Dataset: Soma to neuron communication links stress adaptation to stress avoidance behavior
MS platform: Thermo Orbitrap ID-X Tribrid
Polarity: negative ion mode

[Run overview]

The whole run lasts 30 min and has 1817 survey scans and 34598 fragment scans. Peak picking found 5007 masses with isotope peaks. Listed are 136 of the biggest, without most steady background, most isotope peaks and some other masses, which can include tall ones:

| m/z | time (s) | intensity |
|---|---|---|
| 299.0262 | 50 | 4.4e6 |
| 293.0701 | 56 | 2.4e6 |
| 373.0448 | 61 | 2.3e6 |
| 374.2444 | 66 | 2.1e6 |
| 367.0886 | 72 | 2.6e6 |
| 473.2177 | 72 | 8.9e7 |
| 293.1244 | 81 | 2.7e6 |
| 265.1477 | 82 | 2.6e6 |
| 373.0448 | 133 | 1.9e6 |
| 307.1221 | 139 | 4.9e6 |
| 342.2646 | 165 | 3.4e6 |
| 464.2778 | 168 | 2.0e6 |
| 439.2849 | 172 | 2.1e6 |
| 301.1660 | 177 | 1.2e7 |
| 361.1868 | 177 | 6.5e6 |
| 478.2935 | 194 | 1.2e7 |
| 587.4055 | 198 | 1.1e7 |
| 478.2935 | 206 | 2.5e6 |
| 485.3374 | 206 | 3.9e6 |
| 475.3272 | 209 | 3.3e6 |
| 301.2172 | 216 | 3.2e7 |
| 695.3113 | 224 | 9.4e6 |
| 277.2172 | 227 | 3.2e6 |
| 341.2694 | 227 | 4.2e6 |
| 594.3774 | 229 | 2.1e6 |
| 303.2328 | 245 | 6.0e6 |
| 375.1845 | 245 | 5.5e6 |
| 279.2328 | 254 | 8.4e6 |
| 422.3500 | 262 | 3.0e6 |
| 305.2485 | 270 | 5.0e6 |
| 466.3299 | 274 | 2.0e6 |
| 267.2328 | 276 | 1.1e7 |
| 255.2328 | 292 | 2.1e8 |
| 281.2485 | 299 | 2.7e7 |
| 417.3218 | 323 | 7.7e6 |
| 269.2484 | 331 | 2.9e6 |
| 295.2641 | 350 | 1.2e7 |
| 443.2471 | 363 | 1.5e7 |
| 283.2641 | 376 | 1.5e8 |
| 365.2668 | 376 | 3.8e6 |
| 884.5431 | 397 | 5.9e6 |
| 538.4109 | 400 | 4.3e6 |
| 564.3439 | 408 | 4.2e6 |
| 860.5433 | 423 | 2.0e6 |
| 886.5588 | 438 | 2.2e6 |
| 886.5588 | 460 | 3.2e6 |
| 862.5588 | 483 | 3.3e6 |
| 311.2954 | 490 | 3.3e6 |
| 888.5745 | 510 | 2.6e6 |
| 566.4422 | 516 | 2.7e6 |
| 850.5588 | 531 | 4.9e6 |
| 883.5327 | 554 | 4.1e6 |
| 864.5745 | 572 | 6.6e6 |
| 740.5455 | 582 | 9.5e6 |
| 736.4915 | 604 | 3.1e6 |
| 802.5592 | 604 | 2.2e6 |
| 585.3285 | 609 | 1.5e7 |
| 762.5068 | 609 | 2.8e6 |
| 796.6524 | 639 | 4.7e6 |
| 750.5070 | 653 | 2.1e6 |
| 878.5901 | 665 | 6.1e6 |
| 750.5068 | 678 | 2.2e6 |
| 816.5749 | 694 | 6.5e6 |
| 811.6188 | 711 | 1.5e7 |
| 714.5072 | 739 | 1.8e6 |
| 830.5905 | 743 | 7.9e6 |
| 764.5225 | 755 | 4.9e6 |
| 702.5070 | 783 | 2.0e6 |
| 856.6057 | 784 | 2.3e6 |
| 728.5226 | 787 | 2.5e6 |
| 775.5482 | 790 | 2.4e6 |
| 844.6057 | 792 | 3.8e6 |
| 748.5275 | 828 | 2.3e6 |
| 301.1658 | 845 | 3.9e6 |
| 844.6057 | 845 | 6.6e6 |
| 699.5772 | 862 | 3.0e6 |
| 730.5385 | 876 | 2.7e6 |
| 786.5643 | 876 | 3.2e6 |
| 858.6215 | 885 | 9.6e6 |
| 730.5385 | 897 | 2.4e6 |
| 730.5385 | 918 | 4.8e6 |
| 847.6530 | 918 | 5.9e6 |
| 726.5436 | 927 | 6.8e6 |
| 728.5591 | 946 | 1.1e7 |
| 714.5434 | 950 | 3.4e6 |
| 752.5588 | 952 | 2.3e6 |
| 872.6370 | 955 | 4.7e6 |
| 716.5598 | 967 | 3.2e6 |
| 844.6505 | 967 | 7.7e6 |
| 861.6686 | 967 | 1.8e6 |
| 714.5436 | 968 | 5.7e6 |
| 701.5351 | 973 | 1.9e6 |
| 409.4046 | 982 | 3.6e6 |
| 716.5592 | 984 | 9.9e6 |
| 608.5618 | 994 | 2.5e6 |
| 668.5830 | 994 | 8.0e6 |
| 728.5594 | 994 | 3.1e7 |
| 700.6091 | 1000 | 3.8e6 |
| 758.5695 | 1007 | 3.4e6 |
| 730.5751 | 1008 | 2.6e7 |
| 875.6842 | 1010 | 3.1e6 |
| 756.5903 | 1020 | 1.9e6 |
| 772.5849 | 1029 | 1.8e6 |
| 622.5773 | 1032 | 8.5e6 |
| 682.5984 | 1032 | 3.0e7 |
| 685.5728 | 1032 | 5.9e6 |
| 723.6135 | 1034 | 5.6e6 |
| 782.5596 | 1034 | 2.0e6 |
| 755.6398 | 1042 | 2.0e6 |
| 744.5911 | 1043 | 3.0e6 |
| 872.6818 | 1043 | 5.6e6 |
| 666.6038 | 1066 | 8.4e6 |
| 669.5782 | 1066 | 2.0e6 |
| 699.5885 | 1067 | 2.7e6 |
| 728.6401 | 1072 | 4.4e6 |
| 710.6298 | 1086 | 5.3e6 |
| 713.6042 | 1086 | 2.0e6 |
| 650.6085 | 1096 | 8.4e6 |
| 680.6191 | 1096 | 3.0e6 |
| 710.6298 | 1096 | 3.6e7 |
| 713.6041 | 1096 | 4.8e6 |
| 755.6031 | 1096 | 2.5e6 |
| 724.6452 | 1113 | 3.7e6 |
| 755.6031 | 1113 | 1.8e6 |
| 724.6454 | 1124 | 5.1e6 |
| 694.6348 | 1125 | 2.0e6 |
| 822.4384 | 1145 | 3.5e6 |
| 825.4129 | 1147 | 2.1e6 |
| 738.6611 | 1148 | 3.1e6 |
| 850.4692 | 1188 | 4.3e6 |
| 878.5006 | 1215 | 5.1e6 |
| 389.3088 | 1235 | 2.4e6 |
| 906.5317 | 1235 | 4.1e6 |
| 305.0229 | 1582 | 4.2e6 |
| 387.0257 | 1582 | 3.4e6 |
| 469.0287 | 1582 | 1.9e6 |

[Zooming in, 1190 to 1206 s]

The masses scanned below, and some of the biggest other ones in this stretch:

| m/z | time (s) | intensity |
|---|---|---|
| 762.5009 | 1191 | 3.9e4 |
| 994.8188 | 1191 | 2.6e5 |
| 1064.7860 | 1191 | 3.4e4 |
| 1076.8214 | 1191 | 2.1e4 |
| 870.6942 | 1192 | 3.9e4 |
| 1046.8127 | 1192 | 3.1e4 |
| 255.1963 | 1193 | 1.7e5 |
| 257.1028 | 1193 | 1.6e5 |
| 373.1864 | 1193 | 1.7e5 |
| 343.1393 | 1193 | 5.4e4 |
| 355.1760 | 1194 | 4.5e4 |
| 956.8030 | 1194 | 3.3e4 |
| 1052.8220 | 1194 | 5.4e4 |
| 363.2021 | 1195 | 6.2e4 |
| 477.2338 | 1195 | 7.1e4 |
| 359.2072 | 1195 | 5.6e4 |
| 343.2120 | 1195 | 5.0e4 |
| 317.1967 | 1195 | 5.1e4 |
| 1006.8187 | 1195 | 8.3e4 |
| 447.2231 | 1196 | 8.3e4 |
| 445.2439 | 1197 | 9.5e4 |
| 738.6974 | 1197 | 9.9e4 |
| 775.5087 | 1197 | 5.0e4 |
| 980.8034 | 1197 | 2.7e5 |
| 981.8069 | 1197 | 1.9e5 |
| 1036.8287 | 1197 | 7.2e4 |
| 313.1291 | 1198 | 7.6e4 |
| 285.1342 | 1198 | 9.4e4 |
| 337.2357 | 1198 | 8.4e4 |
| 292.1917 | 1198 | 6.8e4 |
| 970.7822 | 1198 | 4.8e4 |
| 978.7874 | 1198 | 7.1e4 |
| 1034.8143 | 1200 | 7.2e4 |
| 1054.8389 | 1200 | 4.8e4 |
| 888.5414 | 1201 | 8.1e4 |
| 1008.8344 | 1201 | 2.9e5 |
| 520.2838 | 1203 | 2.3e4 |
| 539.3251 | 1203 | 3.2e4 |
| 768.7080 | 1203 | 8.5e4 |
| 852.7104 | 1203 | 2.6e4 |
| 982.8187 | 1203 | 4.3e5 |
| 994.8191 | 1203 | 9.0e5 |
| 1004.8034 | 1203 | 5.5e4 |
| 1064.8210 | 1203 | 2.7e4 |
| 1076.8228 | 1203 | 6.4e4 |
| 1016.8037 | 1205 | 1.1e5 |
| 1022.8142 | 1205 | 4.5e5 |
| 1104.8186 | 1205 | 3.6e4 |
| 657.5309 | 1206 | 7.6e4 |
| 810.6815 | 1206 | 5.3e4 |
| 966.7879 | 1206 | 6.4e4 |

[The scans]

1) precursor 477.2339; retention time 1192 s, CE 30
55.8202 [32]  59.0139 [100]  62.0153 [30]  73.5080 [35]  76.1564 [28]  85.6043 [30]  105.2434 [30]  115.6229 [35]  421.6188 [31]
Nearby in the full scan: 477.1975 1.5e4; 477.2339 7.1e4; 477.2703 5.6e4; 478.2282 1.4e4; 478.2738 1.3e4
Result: Composition C22H37O11-; not identified further. A better scan would help confirm this. Much of the strong signal is not assigned to this ion. The spectrum may be mixed.

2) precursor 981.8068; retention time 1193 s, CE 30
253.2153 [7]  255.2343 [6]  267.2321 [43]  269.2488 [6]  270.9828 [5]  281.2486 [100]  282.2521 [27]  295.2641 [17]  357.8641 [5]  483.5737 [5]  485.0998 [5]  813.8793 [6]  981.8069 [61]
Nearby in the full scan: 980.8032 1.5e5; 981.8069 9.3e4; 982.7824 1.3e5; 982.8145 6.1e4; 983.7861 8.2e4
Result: Likely formula C58H112NO8P ([M-H]-, ion C58H111NO8P-). What was isolated is the M+1 isotope of that ion.

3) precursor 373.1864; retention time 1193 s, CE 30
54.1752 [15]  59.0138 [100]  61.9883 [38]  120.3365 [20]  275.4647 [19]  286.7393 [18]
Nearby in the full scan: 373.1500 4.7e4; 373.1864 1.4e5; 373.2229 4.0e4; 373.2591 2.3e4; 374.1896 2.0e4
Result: Ion formula probably C18H29O8-. Much of the strong signal is not assigned to this ion.

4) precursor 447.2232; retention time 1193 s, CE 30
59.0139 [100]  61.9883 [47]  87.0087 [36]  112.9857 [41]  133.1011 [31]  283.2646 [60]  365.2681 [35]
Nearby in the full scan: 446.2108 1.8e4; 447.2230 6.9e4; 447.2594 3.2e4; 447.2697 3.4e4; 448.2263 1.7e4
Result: Ion formula probably C21H35O10-. A better scan would help confirm this. The spectrum may be mixed.
Fragment ions: 59.0139 C2H3O2- | 87.0087 C3H3O3-

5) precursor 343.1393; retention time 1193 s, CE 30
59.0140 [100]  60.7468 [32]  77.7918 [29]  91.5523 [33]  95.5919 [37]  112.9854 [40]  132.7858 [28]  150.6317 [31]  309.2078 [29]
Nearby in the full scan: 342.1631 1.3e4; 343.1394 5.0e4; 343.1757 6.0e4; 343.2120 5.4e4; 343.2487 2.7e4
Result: Ion formula probably C16H23O8-. Much of the strong signal is not assigned to this ion. The spectrum may be mixed.

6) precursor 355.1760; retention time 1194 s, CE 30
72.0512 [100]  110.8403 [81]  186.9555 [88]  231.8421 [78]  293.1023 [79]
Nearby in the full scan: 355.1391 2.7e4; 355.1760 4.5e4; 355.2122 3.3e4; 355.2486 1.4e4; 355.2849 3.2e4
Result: Ion formula probably C18H27O7-. A better scan would help confirm this. Much of the strong signal is not assigned to this ion. The spectrum may be mixed.

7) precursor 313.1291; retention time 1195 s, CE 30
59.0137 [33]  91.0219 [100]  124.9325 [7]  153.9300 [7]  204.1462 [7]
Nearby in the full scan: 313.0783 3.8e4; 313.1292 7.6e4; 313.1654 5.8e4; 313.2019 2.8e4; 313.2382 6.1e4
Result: Ion formula probably C15H21O7-. This ion alone may not settle the call. Much of the strong signal is not assigned to this ion. The spectrum may be mixed.

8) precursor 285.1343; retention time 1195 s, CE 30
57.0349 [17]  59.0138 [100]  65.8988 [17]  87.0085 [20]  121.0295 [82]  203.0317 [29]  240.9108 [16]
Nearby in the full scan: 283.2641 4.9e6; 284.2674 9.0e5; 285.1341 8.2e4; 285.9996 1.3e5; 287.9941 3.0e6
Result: Ion formula probably C14H21O6-. The spectrum may be mixed.
Fragment ions: 57.0349 C3H5O- | 59.0138 C2H3O2- | 87.0085 C3H3O3- | 121.0295 C7H5O2-

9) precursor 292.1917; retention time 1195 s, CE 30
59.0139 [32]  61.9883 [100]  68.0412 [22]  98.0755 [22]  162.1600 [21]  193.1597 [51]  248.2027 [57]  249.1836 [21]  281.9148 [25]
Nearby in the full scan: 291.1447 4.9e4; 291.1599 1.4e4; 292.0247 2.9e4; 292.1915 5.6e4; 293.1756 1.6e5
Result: Ion formula probably C17H26NO3-. This ion alone may not settle the call.
Fragment ions: 59.0139 C2H3O2- | 193.1597 C13H21O- | 248.2027 C16H26NO-

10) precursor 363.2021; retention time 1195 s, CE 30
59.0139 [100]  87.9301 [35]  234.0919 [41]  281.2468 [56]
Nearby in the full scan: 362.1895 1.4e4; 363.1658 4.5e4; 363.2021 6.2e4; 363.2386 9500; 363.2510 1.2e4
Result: Ion formula probably C17H31O8-. A better scan would help confirm this. Much of the strong signal is not assigned to this ion. The spectrum may be mixed.

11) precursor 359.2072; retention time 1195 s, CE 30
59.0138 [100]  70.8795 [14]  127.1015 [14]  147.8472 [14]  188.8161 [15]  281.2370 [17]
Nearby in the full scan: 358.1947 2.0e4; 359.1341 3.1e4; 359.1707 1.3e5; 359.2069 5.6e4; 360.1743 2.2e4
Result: Composition C18H31O7-; not identified further. A better scan would help confirm this. The spectrum may be mixed.
Fragment ions: 59.0138 C2H3O2-

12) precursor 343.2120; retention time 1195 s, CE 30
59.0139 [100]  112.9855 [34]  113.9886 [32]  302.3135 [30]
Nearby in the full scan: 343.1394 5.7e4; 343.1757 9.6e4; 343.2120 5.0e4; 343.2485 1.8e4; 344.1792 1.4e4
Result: Ion formula probably C18H31O6-. The spectrum may be mixed.
Fragment ions: 59.0139 C2H3O2-

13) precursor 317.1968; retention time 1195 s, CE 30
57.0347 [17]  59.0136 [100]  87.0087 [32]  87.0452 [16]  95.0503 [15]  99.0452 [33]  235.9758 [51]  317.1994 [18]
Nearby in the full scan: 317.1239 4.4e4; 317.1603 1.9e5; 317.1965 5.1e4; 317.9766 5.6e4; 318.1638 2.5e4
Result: Ion formula probably C16H29O6-. The spectrum may be mixed.
Fragment ions: 57.0347 C3H5O- | 59.0136 C2H3O2- | 87.0087 C3H3O3- | 87.0452 C4H7O2- | 95.0503 C6H7O- | 99.0452 C5H7O2- | 317.1994 C16H29O6- precursor

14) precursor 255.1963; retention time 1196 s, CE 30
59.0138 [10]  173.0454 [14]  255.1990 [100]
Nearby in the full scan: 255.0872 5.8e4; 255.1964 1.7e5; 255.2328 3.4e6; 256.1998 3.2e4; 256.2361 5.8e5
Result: Ion formula probably C15H27O3-. This ion alone may not settle the call. The spectrum may be mixed.

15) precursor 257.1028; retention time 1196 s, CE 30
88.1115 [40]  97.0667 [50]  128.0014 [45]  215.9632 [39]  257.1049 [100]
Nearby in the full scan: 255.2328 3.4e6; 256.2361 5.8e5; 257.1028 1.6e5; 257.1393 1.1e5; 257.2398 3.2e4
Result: Composition C12H17O6-; not identified further. A better scan would help confirm this. The spectrum may be mixed.

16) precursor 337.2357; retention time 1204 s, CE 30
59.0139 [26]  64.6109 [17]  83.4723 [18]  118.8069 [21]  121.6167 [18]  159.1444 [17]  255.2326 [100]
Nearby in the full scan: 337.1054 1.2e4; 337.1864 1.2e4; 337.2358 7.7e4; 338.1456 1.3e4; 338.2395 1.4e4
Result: Ion formula probably C18H34NaO4-. This ion alone may not settle the call.
Fragment ions: 59.0139 C2H3O2- | 255.2326 C16H31O2-

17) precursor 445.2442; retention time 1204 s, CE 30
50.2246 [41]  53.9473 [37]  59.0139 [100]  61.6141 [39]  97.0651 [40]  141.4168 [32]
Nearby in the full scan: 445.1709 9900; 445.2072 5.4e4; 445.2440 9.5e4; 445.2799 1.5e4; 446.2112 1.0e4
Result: Ion formula probably C22H37O9-. This ion alone may not settle the call. Much of the strong signal is not assigned to this ion.

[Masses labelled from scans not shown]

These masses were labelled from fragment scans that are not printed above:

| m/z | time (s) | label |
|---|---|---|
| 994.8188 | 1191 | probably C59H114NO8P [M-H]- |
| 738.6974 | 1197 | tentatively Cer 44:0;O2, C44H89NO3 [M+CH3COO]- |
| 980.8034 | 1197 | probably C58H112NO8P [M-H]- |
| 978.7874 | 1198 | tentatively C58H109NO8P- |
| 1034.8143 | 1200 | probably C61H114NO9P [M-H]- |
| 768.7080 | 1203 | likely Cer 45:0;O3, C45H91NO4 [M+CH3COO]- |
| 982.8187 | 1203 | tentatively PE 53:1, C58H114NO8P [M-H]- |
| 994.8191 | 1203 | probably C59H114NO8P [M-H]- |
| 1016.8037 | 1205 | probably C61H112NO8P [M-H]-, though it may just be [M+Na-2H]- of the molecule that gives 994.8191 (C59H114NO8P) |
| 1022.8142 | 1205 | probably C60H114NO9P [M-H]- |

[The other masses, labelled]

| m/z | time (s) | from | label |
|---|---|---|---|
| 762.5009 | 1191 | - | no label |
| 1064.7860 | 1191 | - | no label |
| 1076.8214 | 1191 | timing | probably [M-H+CH3COONa]- of the molecule that gives 994.8188 (C59H114NO8P) |
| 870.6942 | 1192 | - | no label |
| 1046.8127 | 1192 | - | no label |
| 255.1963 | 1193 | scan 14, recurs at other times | tentatively C15H27O3- (the spectrum may be mixed) (perhaps background, or a peak's tail) |
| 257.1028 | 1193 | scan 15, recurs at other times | probably C12H17O6- (the spectrum may be mixed) (perhaps background, or a peak's tail) |
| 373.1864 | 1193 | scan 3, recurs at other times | tentatively C18H29O8- (the spectrum may be mixed) (perhaps background, or a peak's tail) |
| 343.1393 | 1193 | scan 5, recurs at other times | tentatively C16H23O8- (the spectrum may be mixed) (perhaps background, or a peak's tail) |
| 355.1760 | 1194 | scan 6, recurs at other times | tentatively C18H27O7- (the spectrum may be mixed) (perhaps background, or a peak's tail) |
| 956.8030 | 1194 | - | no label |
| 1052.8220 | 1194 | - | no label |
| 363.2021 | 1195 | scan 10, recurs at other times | tentatively C17H31O8- (the spectrum may be mixed) (perhaps background, or a peak's tail) |
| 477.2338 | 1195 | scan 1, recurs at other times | probably C22H37O11- (the spectrum may be mixed) (perhaps background, or a peak's tail) |
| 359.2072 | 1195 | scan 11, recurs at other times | probably C18H31O7- (the spectrum may be mixed) (perhaps background, or a peak's tail) |
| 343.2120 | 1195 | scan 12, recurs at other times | tentatively C18H31O6- (the spectrum may be mixed) (perhaps background, or a peak's tail) |
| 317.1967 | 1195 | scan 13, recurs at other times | tentatively C16H29O6- (the spectrum may be mixed) (perhaps background, or a peak's tail) |
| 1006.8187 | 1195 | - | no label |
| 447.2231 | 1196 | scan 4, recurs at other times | tentatively C21H35O10- (the spectrum may be mixed) (perhaps background, or a peak's tail) |
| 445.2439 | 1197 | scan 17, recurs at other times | tentatively C22H37O9- (the spectrum may be mixed) (perhaps background, or a peak's tail) |
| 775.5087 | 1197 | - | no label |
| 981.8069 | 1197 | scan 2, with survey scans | probably an isotope peak of 980.8034 |
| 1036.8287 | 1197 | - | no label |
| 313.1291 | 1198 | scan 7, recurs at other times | tentatively C15H21O7- (the spectrum may be mixed) (perhaps background, or a peak's tail) |
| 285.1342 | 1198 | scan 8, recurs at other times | tentatively C14H21O6- (the spectrum may be mixed) (perhaps background, or a peak's tail) |
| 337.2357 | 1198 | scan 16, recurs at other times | tentatively C18H34NaO4- (perhaps background, or a peak's tail) |
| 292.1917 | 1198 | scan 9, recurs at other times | tentatively C17H26NO3- (perhaps background, or a peak's tail) |
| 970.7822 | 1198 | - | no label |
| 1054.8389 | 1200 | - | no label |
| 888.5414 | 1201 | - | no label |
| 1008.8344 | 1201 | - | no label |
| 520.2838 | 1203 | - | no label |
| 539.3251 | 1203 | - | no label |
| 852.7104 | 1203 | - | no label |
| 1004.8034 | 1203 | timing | probably [M+Na-2H]- of the molecule that gives 982.8187 (tentatively PE 53:1) |
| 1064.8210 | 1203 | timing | probably [M-H+CH3COONa]- of the molecule that gives 982.8187 (tentatively PE 53:1) |
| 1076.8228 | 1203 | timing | probably [M-H+CH3COONa]- of the molecule that gives 994.8191 (C59H114NO8P) |
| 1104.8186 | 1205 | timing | probably [M-H+CH3COONa]- of the molecule that gives 1022.8142 (C60H114NO9P) |
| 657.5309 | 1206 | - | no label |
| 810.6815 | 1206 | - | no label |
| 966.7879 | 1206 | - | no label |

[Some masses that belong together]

- At 1191 s, 2 masses probably come from one molecule, C59H114NO8P: 994.8188 [M-H]- and 1076.8214 [M-H+CH3COONa]-.
- At 1203 s, 3 masses probably come from one molecule, tentatively PE 53:1 (C58H114NO8P): 982.8187 [M-H]-, 1004.8034 [M+Na-2H]- and 1064.8210 [M-H+CH3COONa]-.
- At 1203 s, 2 masses probably come from one molecule, C59H114NO8P: 994.8191 [M-H]- and 1076.8228 [M-H+CH3COONa]-.
- At 1205 s, 2 masses probably come from one molecule, C60H114NO9P: 1022.8142 [M-H]- and 1104.8186 [M-H+CH3COONa]-.